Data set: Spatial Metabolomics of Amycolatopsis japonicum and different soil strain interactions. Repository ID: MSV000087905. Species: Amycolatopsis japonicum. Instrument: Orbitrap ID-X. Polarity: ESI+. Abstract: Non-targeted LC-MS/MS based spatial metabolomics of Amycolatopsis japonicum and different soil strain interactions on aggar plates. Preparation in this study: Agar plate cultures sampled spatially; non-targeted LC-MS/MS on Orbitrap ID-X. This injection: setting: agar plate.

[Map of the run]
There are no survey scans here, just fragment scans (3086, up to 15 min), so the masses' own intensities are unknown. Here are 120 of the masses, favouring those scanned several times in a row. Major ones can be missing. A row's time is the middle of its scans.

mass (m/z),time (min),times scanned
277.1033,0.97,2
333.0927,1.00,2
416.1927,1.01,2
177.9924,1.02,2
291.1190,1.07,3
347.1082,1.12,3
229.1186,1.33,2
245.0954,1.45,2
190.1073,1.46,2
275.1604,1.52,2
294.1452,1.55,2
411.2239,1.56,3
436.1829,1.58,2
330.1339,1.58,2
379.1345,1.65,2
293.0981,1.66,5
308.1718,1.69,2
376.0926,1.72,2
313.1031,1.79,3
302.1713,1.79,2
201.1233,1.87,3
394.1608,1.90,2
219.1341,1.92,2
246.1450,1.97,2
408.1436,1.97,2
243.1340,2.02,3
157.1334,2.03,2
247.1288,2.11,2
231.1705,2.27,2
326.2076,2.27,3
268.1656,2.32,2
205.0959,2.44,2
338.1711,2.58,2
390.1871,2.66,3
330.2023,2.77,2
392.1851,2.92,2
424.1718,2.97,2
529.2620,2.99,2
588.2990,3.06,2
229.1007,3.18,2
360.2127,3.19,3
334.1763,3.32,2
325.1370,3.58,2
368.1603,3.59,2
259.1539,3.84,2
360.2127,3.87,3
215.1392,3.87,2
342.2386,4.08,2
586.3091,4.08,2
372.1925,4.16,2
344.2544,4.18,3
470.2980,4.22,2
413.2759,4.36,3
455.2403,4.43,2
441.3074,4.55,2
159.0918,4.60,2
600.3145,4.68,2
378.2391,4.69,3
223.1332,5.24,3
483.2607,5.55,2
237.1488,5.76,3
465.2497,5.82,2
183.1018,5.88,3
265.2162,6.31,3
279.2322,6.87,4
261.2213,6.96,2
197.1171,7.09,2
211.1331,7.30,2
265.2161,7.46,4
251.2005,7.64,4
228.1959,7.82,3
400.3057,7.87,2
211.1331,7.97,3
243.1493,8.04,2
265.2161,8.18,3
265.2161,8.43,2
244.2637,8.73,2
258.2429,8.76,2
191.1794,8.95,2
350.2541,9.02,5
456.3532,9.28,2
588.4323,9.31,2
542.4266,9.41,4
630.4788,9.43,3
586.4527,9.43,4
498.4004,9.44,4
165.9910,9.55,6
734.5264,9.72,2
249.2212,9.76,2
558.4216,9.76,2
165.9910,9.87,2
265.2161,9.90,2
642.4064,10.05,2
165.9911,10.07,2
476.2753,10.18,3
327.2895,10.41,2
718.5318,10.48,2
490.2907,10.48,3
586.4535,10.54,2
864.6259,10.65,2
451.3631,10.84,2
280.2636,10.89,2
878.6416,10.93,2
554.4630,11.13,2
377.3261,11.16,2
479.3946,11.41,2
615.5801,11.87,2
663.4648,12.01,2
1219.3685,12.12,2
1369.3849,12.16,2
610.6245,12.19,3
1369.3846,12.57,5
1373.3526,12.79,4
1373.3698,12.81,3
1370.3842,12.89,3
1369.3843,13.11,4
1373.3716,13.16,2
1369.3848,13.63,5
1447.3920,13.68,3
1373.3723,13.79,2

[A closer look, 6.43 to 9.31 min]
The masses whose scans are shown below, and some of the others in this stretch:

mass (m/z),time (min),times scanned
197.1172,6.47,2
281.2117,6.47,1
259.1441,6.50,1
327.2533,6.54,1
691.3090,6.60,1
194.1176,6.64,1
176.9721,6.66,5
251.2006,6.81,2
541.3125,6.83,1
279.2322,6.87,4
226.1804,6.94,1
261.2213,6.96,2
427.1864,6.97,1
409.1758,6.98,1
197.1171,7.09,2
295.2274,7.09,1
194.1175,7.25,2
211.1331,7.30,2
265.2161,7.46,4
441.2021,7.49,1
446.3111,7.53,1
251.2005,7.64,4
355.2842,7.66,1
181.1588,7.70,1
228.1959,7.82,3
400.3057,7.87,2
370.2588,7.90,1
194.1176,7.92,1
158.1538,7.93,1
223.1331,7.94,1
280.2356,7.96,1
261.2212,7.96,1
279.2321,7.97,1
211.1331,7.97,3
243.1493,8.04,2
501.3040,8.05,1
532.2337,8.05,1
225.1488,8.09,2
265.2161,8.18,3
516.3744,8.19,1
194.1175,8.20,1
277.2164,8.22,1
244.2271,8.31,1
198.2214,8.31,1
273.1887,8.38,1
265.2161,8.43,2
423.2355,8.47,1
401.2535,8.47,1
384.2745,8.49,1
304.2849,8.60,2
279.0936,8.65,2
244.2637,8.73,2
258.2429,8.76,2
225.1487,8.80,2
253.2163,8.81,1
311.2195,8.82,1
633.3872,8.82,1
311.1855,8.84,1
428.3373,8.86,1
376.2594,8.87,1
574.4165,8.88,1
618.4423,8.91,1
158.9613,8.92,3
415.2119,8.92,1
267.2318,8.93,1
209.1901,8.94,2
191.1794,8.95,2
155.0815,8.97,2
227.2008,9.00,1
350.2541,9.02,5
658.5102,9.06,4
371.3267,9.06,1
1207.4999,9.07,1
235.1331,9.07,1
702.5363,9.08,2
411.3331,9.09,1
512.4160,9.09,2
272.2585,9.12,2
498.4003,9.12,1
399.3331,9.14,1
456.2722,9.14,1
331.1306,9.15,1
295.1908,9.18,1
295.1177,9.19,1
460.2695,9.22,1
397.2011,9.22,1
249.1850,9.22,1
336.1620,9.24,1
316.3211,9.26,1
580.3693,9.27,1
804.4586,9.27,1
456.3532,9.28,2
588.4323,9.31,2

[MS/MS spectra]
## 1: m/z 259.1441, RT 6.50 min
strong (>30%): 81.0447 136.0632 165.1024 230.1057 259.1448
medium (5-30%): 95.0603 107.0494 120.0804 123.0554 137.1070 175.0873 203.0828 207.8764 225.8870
Best ion formula, uncertain: C15H19N2O2+. (p = 0.70).
Peaks:
- 81.0447 C4H5N2+ (C11H14O2 lost)
- 95.0603 C5H7N2+ (C10H12O2 lost)
- 107.0494 C7H7O+ (C8H12N2O lost)
- 120.0804 C8H10N+ (C7H9NO2 lost)
- 123.0554 C6H7N2O+ (C9H12O lost)
- 136.0632 C7H8N2O+•
- 137.1070 C8H13N2+ (C7H6O2 lost)
- 165.1024 C9H13N2O+ (C6H6O lost)
- 175.0873 C10H11N2O+ (C5H8O lost)
- 259.1448 C15H19N2O2+ (precursor)

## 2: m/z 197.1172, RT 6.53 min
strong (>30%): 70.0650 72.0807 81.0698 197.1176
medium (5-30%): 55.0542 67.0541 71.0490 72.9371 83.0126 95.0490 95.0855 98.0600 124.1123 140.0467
Small ions: 124.1123 C8H14N+, 95.0855 C7H11+, 95.0490 C6H7O+, 83.0126 C4H3O2+, 81.0698 C6H9+, 72.0807 C4H10N+, 71.0490 C4H7O+, 67.0541 C5H7+, 55.0542 C4H7+. No confident formula. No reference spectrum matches.

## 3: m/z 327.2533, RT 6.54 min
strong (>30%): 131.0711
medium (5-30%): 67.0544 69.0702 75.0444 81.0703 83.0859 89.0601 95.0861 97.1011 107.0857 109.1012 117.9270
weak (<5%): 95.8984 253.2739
Best ion formula, uncertain: C19H35O4+. (p = 0.75).
Peaks:
- 67.0544 C5H7+
- 69.0702 C5H9+
- 75.0444 C3H7O2+
- 81.0703 C6H9+
- 83.0859 C6H11+
- 95.0861 C7H11+
- 97.1011 C7H13+
- 107.0857 C8H11+
- 109.1012 C8H13+
- 131.0711 C6H11O3+ (C13H24O lost)

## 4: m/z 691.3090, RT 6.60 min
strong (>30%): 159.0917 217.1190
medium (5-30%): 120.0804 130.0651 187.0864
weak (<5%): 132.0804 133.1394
Small ions: 159.0917 C10H11N2+, 130.0651 C9H8N+, 120.0804 C8H10N+. Commonly read as 159.0917 (tryptophan immonium), 120.0804 (phenylalanine immonium), though other structures fit. Tentative formulas, best first: C35H43N6O9+ 0.11. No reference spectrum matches.

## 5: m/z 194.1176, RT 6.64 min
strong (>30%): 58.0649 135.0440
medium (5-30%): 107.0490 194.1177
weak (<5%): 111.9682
[M]+ of C11H16NO2; best candidate, uncertain: (4-carboxyphenyl)methyl-trimethylazanium, C[N+](C)(C)Cc1ccc(C(=O)O)cc1. (p = 0.58).
Possible structures for C11H16NO2 [M]+ (probability):
- (4-carboxyphenyl)methyl-trimethylazanium, C[N+](C)(C)Cc1ccc(C(=O)O)cc1: 0.58
- (3-carboxyphenyl)methyl-trimethylazanium, C[N+](C)(C)Cc1cccc(C(=O)O)c1: 0.06
- something else: 0.36
Peaks:
- 58.0649 C3H8N+ (C8H8O2 lost)
- 107.0490 C7H7O+ (C4H9NO lost)
- 135.0440 C8H7O2+ (C3H9N lost)
- 194.1177 C11H16NO2+ (precursor)

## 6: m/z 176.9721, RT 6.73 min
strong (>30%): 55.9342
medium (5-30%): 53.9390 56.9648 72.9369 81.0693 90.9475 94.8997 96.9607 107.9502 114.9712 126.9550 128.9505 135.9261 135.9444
Reads as inorganic or metal-containing ion. (p = 0.80)

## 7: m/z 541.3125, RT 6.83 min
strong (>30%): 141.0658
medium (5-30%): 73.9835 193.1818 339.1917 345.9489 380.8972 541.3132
Small ions: 141.0658 C6H9N2O2+. Tentative formulas, best first: C27H45N2O9+ 0.27. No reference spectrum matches.

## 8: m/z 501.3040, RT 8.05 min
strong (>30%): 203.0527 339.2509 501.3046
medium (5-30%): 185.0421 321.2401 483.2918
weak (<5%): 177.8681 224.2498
C24H46NaO9+; most likely C24H46O9 as [M+Na]+. No structure assigned. (p = 0.99). Likely class: Fatty Acyls.
Possible structures for C24H46O9 [M+Na]+ (probability):
- CC(C(=O)O)C(CCCCCCCCCCCC(C)(C)O)OC1OC(CO)C(O)C(O)C1O: 0.21
- something else: 0.79
Peaks:
- 185.0421 C6H10NaO5+
- 203.0527 C6H12NaO6+
- 321.2401 C18H34NaO3+ (C6H12O6 lost)
- 339.2509 C18H36NaO4+ (C6H10O5 lost)
- 483.2918 C24H44NaO8+ (H2O lost)
- 501.3046 C24H46NaO9+ (precursor)

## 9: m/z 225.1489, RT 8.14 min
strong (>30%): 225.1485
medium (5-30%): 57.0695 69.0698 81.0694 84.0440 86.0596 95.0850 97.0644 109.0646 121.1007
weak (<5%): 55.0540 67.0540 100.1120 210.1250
C13H21O3+; most likely C13H20O3 as [M+H]+. No structure assigned. (p = 0.98). Likely class: Pyrans.
Possible structures for C13H20O3 [M+H]+ (probability):
- VLP Q, COc1cc(CCCC(C)C)oc(=O)c1C: 0.07
- Conexipyrone C, CCC(C)CCc1oc(=O)c(C)c(O)c1C: 0.03
- something else: 0.90
Peaks:
- 55.0540 C4H7+ (C9H14O3 lost)
- 57.0695 C4H9+ (C9H12O3 lost)
- 67.0540 C5H7+ (C8H14O3 lost)
- 69.0698 C5H9+ (C8H12O3 lost)
- 81.0694 C6H9+ (C7H12O3 lost)
- 95.0850 C7H11+ (C6H10O3 lost)
- 97.0644 C6H9O+ (C7H12O2 lost)
- 109.0646 C7H9O+ (C6H12O2 lost)
- 121.1007 C9H13+ (C4H8O3 lost)
- 210.1250 C12H18O3+•
- 225.1485 C13H21O3+ (precursor)

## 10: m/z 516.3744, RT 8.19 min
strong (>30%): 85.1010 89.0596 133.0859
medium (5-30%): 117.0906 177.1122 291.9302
C24H54NO10+; most likely C24H50O10 as [M+NH4]+. No structure assigned. (p = 0.97). Likely class: Organooxygen compounds.
Possible structures for C24H50O10 [M+NH4]+ (probability):
- CCCCCCOCCOCCOCCOCCOCCOCCOCCOCCOCCO: 0.47
- CCC(C)CCOCCOCCOCCOCCOCCOCCOCCOCCOCCO (in silico): 0.03
- something else: 0.50
Peaks:
- 85.1010 C6H13+
- 89.0596 C4H9O2+
- 117.0906 C6H13O2+
- 133.0859 C6H13O3+
- 177.1122 C8H17O4+

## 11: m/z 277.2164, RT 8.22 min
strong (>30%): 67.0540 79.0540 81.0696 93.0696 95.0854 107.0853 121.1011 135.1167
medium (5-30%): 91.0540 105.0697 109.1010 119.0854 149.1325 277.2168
C18H30O3, seen as [M+H-H2O]+: FA 18:3;O. Belongs to fatty acid.
Peaks:
- 67.0540 C5H7+
- 79.0540 C6H7+ (C12H22O2 lost)
- 81.0696 C6H9+ (C12H20O2 lost)
- 91.0540 C7H7+ (C11H22O2 lost)
- 93.0696 C7H9+ (C11H20O2 lost)
- 95.0854 C7H11+ (C11H18O2 lost)
- 105.0697 C8H9+ (C10H20O2 lost)
- 107.0853 C8H11+ (C10H18O2 lost)
- 109.1010 C8H13+ (C10H16O2 lost)
- 119.0854 C9H11+ (C9H18O2 lost)
- 121.1011 C9H13+ (C9H16O2 lost)
- 135.1167 C10H15+ (C8H14O2 lost)
- 149.1325 C11H17+ (C7H12O2 lost)
- 277.2168 C18H29O2+ (precursor)

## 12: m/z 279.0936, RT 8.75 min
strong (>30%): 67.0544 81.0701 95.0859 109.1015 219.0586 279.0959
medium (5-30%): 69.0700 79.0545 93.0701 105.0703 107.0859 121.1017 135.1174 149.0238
Small ions: 95.0859 C7H11+, 93.0701 C7H9+, 81.0701 C6H9+, 79.0545 C6H7+, 69.0700 C5H9+, 67.0544 C5H7+. No confident formula. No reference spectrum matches.

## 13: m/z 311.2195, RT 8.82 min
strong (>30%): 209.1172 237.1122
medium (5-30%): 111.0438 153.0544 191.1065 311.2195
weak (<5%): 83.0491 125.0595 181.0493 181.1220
Small ions: 153.0544 C8H9O3+, 111.0438 C6H7O2+. No confident formula. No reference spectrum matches.

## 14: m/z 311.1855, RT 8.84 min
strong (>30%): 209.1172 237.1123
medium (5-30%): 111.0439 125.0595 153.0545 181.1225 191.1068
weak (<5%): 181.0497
C17H27O5+; most likely C17H26O5 as [M+H]+. No structure assigned. (p = 0.90).
Peaks:
- 111.0439 C6H7O2+
- 125.0595 C7H9O2+ (C10H18O3 lost)
- 153.0545 C8H9O3+ (C9H18O2 lost)
- 181.1225 C11H17O2+ (C6H10O3 lost)
- 191.1068 C12H15O2+ (C5H12O3 lost)
- 209.1172 C12H17O3+ (C5H10O2 lost)
- 237.1123 C13H17O4+ (C4H10O lost)

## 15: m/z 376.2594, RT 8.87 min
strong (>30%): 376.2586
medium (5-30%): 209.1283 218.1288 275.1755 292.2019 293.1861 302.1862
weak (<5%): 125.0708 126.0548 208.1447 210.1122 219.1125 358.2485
[M+H]+ of C21H33N3O3, probably CC(C)(C)C(=O)Nc1cc(NC(=O)C(C)(C)C)cc(NC(=O)C(C)(C)C)c1. (p = 0.70). Likely class: Benzene and substituted derivatives.
Possible structures for C21H33N3O3 [M+H]+ (probability):
- CC(C)(C)C(=O)Nc1cc(NC(=O)C(C)(C)C)cc(NC(=O)C(C)(C)C)c1: 0.70
- something else: 0.30
Peaks:
- 125.0708 C6H9N2O+
- 126.0548 C6H8NO2+
- 208.1447 C11H18N3O+ (C10H16O2 lost)
- 209.1283 C11H17N2O2+ (C10H17NO lost)
- 210.1122 C11H16NO3+ (C10H18N2 lost)
- 218.1288 C12H16N3O+ (C9H18O2 lost)
- 219.1125 C12H15N2O2+ (C9H19NO lost)
- 275.1755 C16H23N2O2+ (*c1cc(NC(=O)C(C)(C)C)cc(NC(=O)C(C)(C)C)c1)
- 292.2019 C16H26N3O2+ (*Nc1cc(NC(=O)C(C)(C)C)cc(NC(=O)C(C)(C)C)c1)
- 293.1861 C16H25N2O3+ (C5H9N lost)
- 302.1862 C17H24N3O2+ (C4H10O lost)
- 358.2485 C21H32N3O2+ (H2O lost)
- 376.2586 C21H34N3O3+ (precursor)

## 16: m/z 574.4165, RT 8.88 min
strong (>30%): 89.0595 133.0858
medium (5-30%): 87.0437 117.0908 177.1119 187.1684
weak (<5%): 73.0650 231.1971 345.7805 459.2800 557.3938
[M+NH4]+ of C27H56O11; best candidate, uncertain: CCCCCCCOCCOCCOCCOCCOCCOCCOCCOCCOCCOCCO. (p = 0.62). Likely class: Organooxygen compounds.
Possible structures for C27H56O11 [M+NH4]+ (probability):
- CCCCCCCOCCOCCOCCOCCOCCOCCOCCOCCOCCOCCO: 0.62
- something else: 0.38
Peaks:
- 87.0437 C4H7O2+
- 89.0595 C4H9O2+
- 117.0908 C6H13O2+
- 133.0858 C6H13O3+
- 177.1119 C8H17O4+
- 187.1684 C11H23O2+

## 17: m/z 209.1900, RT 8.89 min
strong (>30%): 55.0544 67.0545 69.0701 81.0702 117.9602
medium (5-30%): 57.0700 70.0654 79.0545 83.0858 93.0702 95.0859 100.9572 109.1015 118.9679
Small ions: 109.1015 C8H13+, 95.0859 C7H11+, 93.0702 C7H9+, 83.0858 C6H11+, 81.0702 C6H9+, 79.0545 C6H7+, 69.0701 C5H9+, 67.0545 C5H7+, 57.0700 C4H9+, 55.0544 C4H7+. No confident formula. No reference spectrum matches.

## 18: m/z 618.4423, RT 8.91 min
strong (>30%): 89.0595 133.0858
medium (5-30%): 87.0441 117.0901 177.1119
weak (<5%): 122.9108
C29H64NO12+; most likely C29H60O12 as [M+NH4]+. No structure assigned. (p = 0.88). Likely class: Organooxygen compounds.
Possible structures for C29H60O12 [M+NH4]+ (probability):
- CC(CO)OCC(C)OCC(C)OCC(C)OCC(C)OCC(C)OCC(C)OCCOCCOCCOCCO (in silico): 0.10
- something else: 0.90
Peaks:
- 87.0441 C4H7O2+
- 89.0595 C4H9O2+
- 117.0901 C6H13O2+
- 133.0858 C6H13O3+
- 177.1119 C8H17O4+

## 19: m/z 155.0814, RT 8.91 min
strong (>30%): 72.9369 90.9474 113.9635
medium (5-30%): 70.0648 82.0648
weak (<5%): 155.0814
Best ion formula, uncertain: C7H11N2O2+. Some main peaks are unassigned, so the spectrum may be mixed.

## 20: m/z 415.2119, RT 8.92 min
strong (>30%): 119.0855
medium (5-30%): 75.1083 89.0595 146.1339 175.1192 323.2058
Best ion formula, uncertain: C24H31O6+. (p = 0.85).
Peaks:
- 119.0855 C9H11+

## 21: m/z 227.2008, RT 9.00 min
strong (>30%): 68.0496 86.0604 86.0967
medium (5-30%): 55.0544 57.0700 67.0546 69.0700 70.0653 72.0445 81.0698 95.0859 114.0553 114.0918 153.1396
Small ions: 95.0859 C7H11+, 81.0698 C6H9+, 69.0700 C5H9+, 67.0546 C5H7+, 57.0700 C4H9+, 55.0544 C4H7+. No confident formula. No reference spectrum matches.

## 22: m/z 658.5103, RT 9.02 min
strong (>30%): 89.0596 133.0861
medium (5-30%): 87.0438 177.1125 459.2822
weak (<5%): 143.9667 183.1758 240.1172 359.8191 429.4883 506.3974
C33H72NO11+; most likely C33H68O11 as [M+NH4]+. No structure assigned. (p = 0.78). Likely class: Organooxygen compounds.
Possible structures for C33H68O11 [M+NH4]+ (probability):
- C13-Alcohol-10-ethoxylate, CCCCCCCCCCCCCOCCOCCOCCOCCOCCOCCOCCOCCOCCOCCO: 0.23
- CCCCCCCCCCCC(C)OCCOCCOCCOCCOCCOCCOCCOCCOCCOCCO: 0.20
- CC(C)CCCCCCCCCCOCCOCCOCCOCCOCCOCCOCCOCCOCCOCCO: 0.05
- something else: 0.52
Peaks:
- 87.0438 C4H7O2+
- 89.0596 C4H9O2+
- 133.0861 C6H13O3+
- 177.1125 C8H17O4+

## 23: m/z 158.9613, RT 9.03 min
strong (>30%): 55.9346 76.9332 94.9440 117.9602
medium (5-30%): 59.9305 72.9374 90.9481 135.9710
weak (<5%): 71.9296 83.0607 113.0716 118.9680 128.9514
Reads as salt cluster ion. (p = 0.80)

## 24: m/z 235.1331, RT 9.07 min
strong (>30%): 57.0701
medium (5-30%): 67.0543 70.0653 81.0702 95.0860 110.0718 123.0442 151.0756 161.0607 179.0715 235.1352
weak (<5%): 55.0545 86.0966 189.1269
C14H19O3+; most likely C14H18O3 as [M+H]+. No structure assigned. (p = 0.73).
Peaks:
- 55.0545 C4H7+ (C10H12O3 lost)
- 57.0701 C4H9+ (C10H10O3 lost)
- 67.0543 C5H7+ (C9H12O3 lost)
- 81.0702 C6H9+ (C8H10O3 lost)
- 95.0860 C7H11+ (C7H8O3 lost)
- 123.0442 C7H7O2+ (C7H12O lost)
- 151.0756 C9H11O2+ (C5H8O lost)
- 189.1269 C13H17O+ (CH2O2 lost)
- 235.1352 C14H19O3+ (precursor)

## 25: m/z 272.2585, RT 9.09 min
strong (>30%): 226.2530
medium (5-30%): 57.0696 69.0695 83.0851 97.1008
[M+H]+ of C16H33NO2; a weak lead is 2-aminohexadecanoic acid, CCCCCCCCCCCCCCC(N)C(=O)O or something close to it. (p = 0.51). Likely class: Carboxylic acids and derivatives.
Peaks:
- 57.0696 C4H9+
- 69.0695 C5H9+
- 83.0851 C6H11+ (C10H23NO2 lost)
- 97.1008 C7H13+ (C9H21NO2 lost)
- 226.2530 C15H32N+ (CH2O2 lost)

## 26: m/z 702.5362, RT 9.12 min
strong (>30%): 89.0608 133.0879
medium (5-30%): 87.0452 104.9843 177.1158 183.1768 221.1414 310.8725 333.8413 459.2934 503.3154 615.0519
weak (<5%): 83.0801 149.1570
Best ion formula, uncertain: C35H76NO12+.

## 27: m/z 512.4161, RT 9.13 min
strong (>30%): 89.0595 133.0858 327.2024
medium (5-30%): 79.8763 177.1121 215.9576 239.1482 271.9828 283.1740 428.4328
C26H58NO8+; most likely C26H54O8 as [M+NH4]+. No structure assigned. (p = 0.95). Likely class: Organooxygen compounds.
Peaks:
- 89.0595 C4H9O2+
- 133.0858 C6H13O3+
- 177.1121 C8H17O4+
- 239.1482 C10H23O6+
- 283.1740 C12H27O7+

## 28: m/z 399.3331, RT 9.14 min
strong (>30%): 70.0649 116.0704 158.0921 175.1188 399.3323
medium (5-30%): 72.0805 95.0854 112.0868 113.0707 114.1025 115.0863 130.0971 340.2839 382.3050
C21H43N4O3+; most likely C21H42N4O3 as [M+H]+. No structure assigned. (p = 0.99). Likely class: Carboxylic acids and derivatives.
Peaks:
- 70.0649 C4H8N+
- 72.0805 C4H10N+
- 95.0854 C7H11+
- 112.0868 C5H10N3+
- 113.0707 C5H9N2O+
- 114.1025 C5H12N3+
- 115.0863 C5H11N2O+
- 116.0704 C5H10NO2+
- 130.0971 C5H12N3O+
- 158.0921 C6H12N3O2+
- 175.1188 C6H15N4O2+
- 340.2839 C20H38NO3+ (CH5N3 lost)
- 382.3050 C21H40N3O3+ (NH3 lost)
- 399.3323 C21H43N4O3+ (precursor)

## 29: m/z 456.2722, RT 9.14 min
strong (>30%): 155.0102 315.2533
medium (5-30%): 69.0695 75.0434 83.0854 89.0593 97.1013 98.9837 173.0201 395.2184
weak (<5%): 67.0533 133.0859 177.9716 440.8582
The ion is C20H43NO8P+. (p = 1.00). Likely class: Glycerophospholipids.
Peaks:
- 69.0695 C5H9+
- 75.0434 C3H7O2+
- 83.0854 C6H11+
- 89.0593 C4H9O2+
- 97.1013 C7H13+
- 98.9837 H4O4P+
- 133.0859 C6H13O3+
- 155.0102 C3H8O5P+
- 173.0201 C3H10O6P+
- 315.2533 C18H35O4+ (C2H8NO4P lost)
- 395.2184 C18H36O7P+ (C2H7NO lost)

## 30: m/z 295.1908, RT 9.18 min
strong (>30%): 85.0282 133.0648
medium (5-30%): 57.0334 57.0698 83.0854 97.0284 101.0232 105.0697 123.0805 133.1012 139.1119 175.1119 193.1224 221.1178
The ion is C17H27O4+. (p = 0.99).
Peaks:
- 57.0334 C3H5O+
- 57.0698 C4H9+
- 83.0854 C6H11+
- 85.0282 C4H5O2+
- 97.0284 C5H5O2+ (C12H22O2 lost)
- 101.0232 C4H5O3+ (C13H22O lost)
- 105.0697 C8H9+ (C9H18O4 lost)
- 123.0805 C8H11O+ (C9H16O3 lost)
- 133.0648 C9H9O+ (C8H18O3 lost)
- 133.1012 C10H13+ (C7H14O4 lost)
- 139.1119 C9H15O+ (C8H12O3 lost)
- 175.1119 C12H15O+ (C5H12O3 lost)
- 193.1224 C12H17O2+ (C5H10O2 lost)
- 221.1178 C13H17O3+ (C4H10O lost)

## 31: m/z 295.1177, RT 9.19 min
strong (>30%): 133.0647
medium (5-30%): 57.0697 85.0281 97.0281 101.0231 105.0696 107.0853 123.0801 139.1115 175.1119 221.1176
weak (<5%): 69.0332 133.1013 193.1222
The ion is C15H19O6+. (p = 0.99).
Peaks:
- 57.0697 C4H9+
- 85.0281 C4H5O2+
- 97.0281 C5H5O2+ (C10H14O4 lost)
- 101.0231 C4H5O3+ (C11H14O3 lost)
- 105.0696 C8H9+ (C7H10O6 lost)
- 107.0853 C8H11+ (C7H8O6 lost)
- 123.0801 C8H11O+ (C7H8O5 lost)
- 133.0647 C9H9O+ (C6H10O5 lost)
- 139.1115 C9H15O+ (C6H4O5 lost)
- 175.1119 C12H15O+ (C3H4O5 lost)
- 221.1176 C13H17O3+ (C2H2O3 lost)

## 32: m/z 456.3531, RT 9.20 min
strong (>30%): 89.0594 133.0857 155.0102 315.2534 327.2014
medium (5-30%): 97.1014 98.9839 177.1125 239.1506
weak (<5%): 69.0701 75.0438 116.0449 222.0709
C22H50NO8+; most likely C22H46O8 as [M+NH4]+. No structure assigned. (p = 0.98). Likely class: Organooxygen compounds.
Possible structures for C22H46O8 [M+NH4]+ (probability):
- CCCCCCCCOCCOCCOCCOCCOCCOCCOCCO: 0.14
- CCCCC(CC)COCCOCCOCCOCCOCCOCCOCCO: 0.03
- something else: 0.83
Peaks:
- 69.0701 C5H9+
- 75.0438 C3H7O2+
- 89.0594 C4H9O2+
- 97.1014 C7H13+
- 133.0857 C6H13O3+
- 177.1125 C8H17O4+
- 327.2014 C14H31O8+ (C8H19N lost)

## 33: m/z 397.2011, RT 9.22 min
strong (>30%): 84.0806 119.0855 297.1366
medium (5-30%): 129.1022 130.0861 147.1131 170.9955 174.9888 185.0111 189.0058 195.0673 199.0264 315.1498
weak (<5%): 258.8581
Small ions: 147.1131 C6H15N2O2+, 130.0861 C6H12NO2+, 129.1022 C6H13N2O+, 119.0855 C9H11+, 84.0806 C5H10N+. Commonly read as 84.0806 (lysine or pipecolate immonium), though other structures fit. No confident formula. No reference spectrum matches.

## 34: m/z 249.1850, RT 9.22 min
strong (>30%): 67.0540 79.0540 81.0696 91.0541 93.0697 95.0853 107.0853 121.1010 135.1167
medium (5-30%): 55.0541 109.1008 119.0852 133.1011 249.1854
The ion is C16H25O2+. (p = 1.00).
Peaks:
- 55.0541 C4H7+ (C12H18O2 lost)
- 67.0540 C5H7+ (C11H18O2 lost)
- 79.0540 C6H7+ (C10H18O2 lost)
- 81.0696 C6H9+ (C10H16O2 lost)
- 91.0541 C7H7+ (C9H18O2 lost)
- 93.0697 C7H9+ (C9H16O2 lost)
- 95.0853 C7H11+ (C9H14O2 lost)
- 107.0853 C8H11+ (C8H14O2 lost)
- 109.1008 C8H13+ (C8H12O2 lost)
- 119.0852 C9H11+ (C7H14O2 lost)
- 121.1010 C9H13+ (C7H12O2 lost)
- 133.1011 C10H13+ (C6H12O2 lost)
- 135.1167 C10H15+ (C6H10O2 lost)
- 249.1854 C16H25O2+ (precursor)

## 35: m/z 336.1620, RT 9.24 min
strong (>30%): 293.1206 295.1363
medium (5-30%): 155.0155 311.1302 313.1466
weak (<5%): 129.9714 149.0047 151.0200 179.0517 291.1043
Tentative formulas, best first: C18H26NO3S+ 0.44. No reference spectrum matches.

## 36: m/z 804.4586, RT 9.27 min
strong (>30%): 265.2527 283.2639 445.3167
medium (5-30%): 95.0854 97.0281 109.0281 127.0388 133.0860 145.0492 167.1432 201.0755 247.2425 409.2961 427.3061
C36H70NO18+; most likely C36H66O18 as [M+NH4]+. No structure assigned. (p = 0.90).
Peaks:
- 95.0854 C7H11+
- 97.0281 C5H5O2+
- 109.0281 C6H5O2+
- 127.0388 C6H7O3+
- 133.0860 C6H13O3+
- 145.0492 C6H9O4+
- 167.1432 C11H19O+
- 201.0755 C9H13O5+
- 247.2425 C18H31+
- 265.2527 C18H33O+
- 427.3061 C24H43O6+
- 445.3167 C24H45O7+

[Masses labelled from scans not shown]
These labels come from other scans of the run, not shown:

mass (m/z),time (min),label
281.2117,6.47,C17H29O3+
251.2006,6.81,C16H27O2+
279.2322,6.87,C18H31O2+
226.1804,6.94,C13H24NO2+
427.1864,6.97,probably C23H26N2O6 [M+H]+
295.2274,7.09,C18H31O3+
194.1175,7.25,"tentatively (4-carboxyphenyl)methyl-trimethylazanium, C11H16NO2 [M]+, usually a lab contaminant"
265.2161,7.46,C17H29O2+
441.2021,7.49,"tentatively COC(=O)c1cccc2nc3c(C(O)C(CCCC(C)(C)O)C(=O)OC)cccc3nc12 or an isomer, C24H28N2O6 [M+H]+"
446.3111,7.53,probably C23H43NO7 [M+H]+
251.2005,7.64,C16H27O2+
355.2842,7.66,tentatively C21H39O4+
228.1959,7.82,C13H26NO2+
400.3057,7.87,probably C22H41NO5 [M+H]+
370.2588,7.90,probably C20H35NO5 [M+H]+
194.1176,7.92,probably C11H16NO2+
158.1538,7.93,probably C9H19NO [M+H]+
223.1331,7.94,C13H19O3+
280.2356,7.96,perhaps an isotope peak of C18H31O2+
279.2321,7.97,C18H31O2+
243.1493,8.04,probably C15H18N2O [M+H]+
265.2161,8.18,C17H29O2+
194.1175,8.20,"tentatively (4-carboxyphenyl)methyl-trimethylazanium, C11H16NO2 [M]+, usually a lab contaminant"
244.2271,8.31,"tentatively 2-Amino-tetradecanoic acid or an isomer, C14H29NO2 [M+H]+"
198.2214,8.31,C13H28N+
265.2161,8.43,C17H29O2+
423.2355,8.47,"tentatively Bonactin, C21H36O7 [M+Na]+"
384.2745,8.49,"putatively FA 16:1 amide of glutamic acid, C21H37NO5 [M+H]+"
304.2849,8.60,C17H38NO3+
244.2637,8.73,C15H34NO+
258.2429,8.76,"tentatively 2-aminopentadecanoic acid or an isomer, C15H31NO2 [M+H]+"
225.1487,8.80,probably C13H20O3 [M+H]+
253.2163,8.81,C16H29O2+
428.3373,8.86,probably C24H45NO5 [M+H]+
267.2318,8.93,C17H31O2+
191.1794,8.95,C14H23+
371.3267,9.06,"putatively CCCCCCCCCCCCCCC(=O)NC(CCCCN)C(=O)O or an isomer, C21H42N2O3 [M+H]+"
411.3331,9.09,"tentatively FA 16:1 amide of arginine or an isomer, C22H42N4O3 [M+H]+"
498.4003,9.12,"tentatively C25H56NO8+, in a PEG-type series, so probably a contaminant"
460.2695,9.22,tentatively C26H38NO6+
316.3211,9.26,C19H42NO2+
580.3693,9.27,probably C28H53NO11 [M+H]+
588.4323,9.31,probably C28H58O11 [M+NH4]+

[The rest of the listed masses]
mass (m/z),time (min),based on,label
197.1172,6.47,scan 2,unknown
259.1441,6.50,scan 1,tentatively C15H19N2O2+
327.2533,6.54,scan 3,tentatively C19H35O4+
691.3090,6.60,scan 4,unknown
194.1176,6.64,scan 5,"tentatively (4-carboxyphenyl)methyl-trimethylazanium, C11H16NO2 [M]+, usually a lab contaminant"
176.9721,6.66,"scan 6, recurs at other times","probably an inorganic or metal-containing ion (perhaps background, or a peak's tail)"
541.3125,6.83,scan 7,unknown
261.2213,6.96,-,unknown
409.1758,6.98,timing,probably [M+H-H2O]+ of the molecule that gives 427.1864 (C23H26N2O6)
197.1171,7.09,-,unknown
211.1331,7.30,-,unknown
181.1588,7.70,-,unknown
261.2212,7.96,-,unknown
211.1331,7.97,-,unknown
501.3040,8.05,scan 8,probably C24H46O9 [M+Na]+
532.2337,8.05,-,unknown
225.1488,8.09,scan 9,probably C13H20O3 [M+H]+
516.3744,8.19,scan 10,probably C24H50O10 [M+NH4]+
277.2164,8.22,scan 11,"putatively FA 18:3;O, C18H30O3 [M+H-H2O]+"
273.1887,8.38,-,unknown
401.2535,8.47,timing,probably [M+H]+ of the molecule that gives 423.2355 (tentatively Bonactin)
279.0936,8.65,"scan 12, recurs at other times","unknown (perhaps background, or a peak's tail)"
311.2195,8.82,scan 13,unknown
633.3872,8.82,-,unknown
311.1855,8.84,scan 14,probably C17H26O5 [M+H]+
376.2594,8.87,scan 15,"likely CC(C)(C)C(=O)Nc1cc(NC(=O)C(C)(C)C)cc(NC(=O)C(C)(C)C)c1, C21H33N3O3 [M+H]+, usually a lab contaminant"
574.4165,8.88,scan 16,"tentatively CCCCCCCOCCOCCOCCOCCOCCOCCOCCOCCOCCOCCO, C27H56O11 [M+NH4]+, usually a lab contaminant"
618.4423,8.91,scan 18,probably C29H60O12 [M+NH4]+
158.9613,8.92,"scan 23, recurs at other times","probably a salt cluster ion (perhaps background, or a peak's tail)"
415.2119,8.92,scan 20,tentatively C24H31O6+
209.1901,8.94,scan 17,unknown
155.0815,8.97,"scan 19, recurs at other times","tentatively C7H11N2O2+ (the spectrum may be mixed) (perhaps background, or a peak's tail)"
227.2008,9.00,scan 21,unknown
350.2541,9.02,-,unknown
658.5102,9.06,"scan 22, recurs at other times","probably C33H68O11 [M+NH4]+ (perhaps background, or a peak's tail)"
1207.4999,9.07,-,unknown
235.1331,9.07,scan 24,probably C14H18O3 [M+H]+
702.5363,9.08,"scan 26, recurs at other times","tentatively C35H76NO12+ (perhaps background, or a peak's tail)"
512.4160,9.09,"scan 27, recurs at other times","probably C26H54O8 [M+NH4]+ (perhaps background, or a peak's tail)"
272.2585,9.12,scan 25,"tentatively 2-aminohexadecanoic acid or an isomer, C16H33NO2 [M+H]+"
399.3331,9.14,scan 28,probably C21H42N4O3 [M+H]+
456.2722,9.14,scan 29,C20H43NO8P+
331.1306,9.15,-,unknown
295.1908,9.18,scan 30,C17H27O4+
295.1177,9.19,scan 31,C15H19O6+
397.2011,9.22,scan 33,unknown
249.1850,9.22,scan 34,C16H25O2+
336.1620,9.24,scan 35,unknown
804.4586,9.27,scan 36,probably C36H66O18 [M+NH4]+
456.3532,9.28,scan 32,probably C22H46O8 [M+NH4]+

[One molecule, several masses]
- At 6.97 min, 2 masses probably come from one molecule, C23H26N2O6: 427.1864 [M+H]+ and 409.1758 [M+H-H2O]+.
- At 8.47 min, 2 masses probably come from one molecule, tentatively Bonactin (C21H36O7): 423.2355 [M+Na]+ and 401.2535 [M+H]+.